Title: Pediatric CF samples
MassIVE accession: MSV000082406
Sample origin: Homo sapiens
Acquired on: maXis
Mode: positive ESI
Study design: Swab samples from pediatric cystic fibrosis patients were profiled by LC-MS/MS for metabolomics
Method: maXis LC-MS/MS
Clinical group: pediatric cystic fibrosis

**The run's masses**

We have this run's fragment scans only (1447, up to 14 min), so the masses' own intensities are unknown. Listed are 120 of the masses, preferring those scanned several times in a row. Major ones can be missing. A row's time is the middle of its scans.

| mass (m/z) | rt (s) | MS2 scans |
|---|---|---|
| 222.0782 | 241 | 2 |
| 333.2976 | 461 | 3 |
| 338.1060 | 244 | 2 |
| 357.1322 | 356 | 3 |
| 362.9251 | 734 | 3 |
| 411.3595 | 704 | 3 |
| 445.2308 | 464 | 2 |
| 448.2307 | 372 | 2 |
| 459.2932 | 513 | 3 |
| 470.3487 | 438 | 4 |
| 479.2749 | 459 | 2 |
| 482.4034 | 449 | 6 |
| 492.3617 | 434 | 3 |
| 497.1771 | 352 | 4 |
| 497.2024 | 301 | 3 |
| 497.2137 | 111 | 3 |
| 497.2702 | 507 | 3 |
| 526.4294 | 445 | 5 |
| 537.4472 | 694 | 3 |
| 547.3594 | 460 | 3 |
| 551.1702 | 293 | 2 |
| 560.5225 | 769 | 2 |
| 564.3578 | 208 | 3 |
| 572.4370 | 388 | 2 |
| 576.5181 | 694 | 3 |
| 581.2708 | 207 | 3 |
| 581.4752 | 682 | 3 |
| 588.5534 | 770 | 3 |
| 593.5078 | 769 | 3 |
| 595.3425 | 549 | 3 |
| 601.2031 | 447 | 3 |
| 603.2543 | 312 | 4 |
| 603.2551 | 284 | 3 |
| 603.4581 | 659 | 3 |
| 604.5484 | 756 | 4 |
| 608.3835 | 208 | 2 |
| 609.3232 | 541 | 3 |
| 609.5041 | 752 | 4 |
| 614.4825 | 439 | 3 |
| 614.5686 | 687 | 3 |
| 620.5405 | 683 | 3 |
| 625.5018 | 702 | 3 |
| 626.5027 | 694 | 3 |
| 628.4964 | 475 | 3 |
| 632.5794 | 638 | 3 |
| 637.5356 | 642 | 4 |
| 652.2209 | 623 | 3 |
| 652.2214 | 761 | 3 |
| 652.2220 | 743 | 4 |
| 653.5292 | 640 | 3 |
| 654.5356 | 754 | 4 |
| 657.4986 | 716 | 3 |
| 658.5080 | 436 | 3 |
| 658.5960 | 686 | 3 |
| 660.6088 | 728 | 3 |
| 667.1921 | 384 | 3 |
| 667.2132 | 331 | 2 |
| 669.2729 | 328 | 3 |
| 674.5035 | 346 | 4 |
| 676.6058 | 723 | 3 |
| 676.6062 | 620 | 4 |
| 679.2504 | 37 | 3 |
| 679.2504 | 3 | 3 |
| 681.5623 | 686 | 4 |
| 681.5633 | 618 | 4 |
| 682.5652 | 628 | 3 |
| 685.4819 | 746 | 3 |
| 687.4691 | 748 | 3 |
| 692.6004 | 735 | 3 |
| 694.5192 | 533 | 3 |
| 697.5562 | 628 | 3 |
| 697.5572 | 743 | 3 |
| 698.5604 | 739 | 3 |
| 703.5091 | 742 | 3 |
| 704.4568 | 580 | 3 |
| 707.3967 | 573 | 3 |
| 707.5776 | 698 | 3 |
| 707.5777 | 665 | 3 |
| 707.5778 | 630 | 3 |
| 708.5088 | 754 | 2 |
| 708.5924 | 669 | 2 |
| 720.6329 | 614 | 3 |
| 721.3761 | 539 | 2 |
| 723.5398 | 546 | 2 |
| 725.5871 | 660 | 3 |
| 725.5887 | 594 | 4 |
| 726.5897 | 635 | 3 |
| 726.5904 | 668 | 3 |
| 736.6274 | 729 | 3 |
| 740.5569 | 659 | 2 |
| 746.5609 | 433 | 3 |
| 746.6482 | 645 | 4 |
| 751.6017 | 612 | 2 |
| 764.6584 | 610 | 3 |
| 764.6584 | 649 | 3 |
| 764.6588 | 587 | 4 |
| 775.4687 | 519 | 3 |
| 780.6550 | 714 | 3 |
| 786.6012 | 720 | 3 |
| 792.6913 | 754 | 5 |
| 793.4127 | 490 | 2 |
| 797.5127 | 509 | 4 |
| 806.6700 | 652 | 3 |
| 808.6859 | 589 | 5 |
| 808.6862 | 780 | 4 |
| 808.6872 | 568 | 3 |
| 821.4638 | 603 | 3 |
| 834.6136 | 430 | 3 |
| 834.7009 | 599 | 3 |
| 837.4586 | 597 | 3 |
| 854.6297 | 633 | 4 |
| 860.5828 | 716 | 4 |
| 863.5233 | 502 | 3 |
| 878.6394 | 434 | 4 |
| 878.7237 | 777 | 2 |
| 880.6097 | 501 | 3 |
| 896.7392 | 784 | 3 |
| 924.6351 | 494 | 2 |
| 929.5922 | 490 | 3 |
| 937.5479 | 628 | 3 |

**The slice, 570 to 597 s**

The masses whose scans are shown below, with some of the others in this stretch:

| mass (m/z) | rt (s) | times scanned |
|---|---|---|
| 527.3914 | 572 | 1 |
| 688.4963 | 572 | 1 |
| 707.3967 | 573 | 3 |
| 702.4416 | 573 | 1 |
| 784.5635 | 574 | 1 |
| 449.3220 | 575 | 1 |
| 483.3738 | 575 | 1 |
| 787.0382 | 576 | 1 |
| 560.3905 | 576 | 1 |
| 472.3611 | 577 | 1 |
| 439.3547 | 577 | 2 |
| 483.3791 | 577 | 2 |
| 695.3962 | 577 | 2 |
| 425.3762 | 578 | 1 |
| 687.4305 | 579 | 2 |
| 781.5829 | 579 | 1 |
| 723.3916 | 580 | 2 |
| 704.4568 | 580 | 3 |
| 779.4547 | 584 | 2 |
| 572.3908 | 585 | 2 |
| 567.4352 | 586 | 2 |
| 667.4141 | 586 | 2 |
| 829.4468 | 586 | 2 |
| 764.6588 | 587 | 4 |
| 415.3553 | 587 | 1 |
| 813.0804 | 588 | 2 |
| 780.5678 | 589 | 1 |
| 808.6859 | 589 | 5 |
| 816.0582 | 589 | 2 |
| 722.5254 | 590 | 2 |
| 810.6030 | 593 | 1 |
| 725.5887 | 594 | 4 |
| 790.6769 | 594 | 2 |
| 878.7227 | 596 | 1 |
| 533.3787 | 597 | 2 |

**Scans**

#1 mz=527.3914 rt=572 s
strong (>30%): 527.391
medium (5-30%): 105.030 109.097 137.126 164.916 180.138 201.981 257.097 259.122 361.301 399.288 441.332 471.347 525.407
Ion formula probably C28H56NaO7+. This ion alone may not settle the call.

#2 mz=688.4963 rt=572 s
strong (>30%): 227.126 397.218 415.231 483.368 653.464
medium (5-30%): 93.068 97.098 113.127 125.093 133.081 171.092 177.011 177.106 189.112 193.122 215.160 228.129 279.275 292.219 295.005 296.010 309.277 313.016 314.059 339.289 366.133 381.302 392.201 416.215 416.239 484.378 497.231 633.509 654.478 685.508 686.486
Ion formula C37H70NO10+; adduct and structure open. This scan alone may not settle the call.

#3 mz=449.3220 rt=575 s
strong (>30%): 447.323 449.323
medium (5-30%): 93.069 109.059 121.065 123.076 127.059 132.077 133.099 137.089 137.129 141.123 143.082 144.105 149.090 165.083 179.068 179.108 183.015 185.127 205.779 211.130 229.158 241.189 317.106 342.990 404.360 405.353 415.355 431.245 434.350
Ion formula probably C25H46NaO5+. This ion alone may not settle the call. Some main peaks are unassigned, so the spectrum may be mixed.

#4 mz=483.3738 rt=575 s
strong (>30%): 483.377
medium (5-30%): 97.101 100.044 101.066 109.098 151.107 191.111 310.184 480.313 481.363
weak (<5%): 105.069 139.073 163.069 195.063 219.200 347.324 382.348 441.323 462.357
Low-mass fragments fit 151.107 C5H15N2O3+, 105.069 C8H9+, 97.101 C7H13+.

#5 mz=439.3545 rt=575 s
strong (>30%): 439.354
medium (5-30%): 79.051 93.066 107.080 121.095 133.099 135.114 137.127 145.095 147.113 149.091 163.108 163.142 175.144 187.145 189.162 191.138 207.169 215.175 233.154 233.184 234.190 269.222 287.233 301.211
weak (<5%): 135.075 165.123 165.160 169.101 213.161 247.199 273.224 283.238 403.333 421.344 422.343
Ion formula probably C30H47O2+.

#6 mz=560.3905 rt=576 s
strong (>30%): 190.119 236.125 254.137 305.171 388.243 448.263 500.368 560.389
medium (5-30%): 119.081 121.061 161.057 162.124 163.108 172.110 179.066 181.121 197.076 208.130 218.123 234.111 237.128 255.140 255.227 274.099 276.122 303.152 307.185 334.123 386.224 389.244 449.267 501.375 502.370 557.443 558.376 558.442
Ion C31H55NNaO6+, likely [M+Na]+ of C31H55NO6; structure open.
Fragment ions: 560.389: precursor; 500.368: C29H51NNaO4+ (C2H4O2 lost); 388.243: C21H35NNaO4+; 334.123: C15H21NNaO6+; 305.171: C16H26NaO4+; 276.122: C15H18NO4+; 236.125: C11H19NNaO3+; 234.111: C13H16NO3+; 208.130: C10H19NNaO2+; 190.119: C10H17NNaO+; 181.121: C11H17O2+; 172.110: C10H15NNa+; 163.108: C9H16NaO+; 161.057: C8H10NaO2+; 121.061: C6H10NaO+

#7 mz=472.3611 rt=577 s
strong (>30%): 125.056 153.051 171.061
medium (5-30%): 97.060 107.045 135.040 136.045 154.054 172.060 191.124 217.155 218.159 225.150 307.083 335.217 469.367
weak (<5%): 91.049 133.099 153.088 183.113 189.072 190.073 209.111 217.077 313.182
Ion formula probably C26H50NO6+. This ion alone may not settle the call. Some main peaks are unassigned, so the spectrum may be mixed.

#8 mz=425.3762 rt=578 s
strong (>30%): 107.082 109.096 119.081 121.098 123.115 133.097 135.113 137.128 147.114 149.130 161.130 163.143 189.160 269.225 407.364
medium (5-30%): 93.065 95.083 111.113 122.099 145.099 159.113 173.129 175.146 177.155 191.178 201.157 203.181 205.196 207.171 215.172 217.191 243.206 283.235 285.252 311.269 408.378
Ion formula C30H49O+; adduct and structure open. Some main peaks are unassigned, so the spectrum may be mixed.

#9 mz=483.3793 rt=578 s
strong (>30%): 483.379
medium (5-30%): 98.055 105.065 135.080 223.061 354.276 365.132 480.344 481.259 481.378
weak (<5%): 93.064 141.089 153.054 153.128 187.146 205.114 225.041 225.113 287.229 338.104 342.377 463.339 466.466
Ion formula probably C30H52NaO3+. This scan alone may not settle the call.

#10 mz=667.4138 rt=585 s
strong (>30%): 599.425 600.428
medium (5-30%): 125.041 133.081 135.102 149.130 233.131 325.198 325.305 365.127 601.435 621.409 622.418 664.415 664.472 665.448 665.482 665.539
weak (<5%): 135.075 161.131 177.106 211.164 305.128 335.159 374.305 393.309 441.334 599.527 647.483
Ion formula probably C38H60NaO8+. This scan alone may not settle the call.
Fragment ions: 622.418: C37H59NaO6+•; 621.409: C37H58NaO6+ (CH2O2 lost); 233.131: C18H17+; 161.131: C12H17+; 135.102: C6H15O3+

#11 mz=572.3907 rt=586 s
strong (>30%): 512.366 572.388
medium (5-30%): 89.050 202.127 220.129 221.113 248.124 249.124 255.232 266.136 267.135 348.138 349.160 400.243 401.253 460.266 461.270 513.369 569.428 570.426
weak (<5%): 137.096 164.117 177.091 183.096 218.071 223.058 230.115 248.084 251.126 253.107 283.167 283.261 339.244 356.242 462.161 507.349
Low-mass fragments fit 164.117 C9H14N3+, 137.096 C9H13O+.

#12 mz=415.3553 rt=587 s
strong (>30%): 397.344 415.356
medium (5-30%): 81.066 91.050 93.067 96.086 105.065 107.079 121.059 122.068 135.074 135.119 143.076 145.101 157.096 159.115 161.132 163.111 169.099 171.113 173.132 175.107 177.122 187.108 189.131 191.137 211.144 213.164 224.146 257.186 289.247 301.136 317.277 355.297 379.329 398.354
Ion formula C28H47O2+; adduct and structure open. Some main peaks are unassigned, so the spectrum may be mixed.

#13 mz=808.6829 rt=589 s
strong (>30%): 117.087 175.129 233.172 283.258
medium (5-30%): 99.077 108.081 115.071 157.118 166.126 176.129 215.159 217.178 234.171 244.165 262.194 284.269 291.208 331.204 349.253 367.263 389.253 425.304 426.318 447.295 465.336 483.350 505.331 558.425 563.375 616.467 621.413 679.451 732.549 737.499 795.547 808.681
Ion formula probably C45H94NO10+. This scan alone may not settle the call. Some main peaks are unassigned, so the spectrum may be mixed.

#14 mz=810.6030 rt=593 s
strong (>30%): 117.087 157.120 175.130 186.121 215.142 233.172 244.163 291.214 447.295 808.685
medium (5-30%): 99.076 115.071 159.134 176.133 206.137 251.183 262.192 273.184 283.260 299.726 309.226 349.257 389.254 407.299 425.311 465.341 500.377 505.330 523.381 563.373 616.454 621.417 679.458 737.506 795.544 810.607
Ion formula probably C46H85NO8P+. This scan alone may not settle the call.

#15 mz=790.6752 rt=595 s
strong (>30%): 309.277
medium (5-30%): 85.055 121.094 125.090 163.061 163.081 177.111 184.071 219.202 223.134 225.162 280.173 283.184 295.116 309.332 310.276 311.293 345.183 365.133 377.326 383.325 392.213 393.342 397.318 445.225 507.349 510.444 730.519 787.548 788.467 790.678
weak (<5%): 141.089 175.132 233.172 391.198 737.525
Ion formula probably C45H92NO9+. This scan alone may not settle the call.
Fragment ions: 790.678: precursor; 507.349: C26H51O9+; 377.326: C21H45O5+; 311.293: C20H39O2+; 309.277: C20H37O2+; 280.173: C12H26NO6+; 175.132: C9H19O3+

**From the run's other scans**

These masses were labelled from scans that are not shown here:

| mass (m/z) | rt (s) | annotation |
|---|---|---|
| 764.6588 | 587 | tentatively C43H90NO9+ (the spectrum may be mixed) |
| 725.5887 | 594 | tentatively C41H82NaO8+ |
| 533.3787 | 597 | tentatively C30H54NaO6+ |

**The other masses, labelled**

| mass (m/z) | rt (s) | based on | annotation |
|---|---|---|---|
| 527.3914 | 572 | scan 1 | tentatively C28H56NaO7+ |
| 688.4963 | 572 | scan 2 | probably C37H70NO10+ |
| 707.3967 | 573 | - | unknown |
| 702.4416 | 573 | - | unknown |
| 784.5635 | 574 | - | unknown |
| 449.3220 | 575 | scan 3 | tentatively C25H46NaO5+ (the spectrum may be mixed) |
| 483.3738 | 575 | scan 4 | unknown |
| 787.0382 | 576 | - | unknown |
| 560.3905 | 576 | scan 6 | probably C31H55NO6 [M+Na]+ |
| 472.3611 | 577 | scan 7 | tentatively C26H50NO6+ (the spectrum may be mixed) |
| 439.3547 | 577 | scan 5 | tentatively C30H47O2+ |
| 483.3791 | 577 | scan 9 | tentatively C30H52NaO3+ |
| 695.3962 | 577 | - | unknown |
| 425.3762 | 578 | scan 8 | probably C30H49O+ (the spectrum may be mixed) |
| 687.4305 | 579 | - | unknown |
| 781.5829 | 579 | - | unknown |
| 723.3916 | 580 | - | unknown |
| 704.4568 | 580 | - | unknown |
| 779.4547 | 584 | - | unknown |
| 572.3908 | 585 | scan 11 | unknown |
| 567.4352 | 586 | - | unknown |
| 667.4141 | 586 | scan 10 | tentatively C38H60NaO8+ |
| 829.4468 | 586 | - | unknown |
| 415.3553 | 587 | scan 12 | probably C28H47O2+ (the spectrum may be mixed) |
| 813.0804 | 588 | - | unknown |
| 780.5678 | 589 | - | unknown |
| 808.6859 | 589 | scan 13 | tentatively C45H94NO10+ (the spectrum may be mixed) |
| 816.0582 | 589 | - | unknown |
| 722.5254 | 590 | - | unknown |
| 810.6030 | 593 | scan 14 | tentatively C46H85NO8P+ |
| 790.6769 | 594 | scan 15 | tentatively C45H92NO9+ |
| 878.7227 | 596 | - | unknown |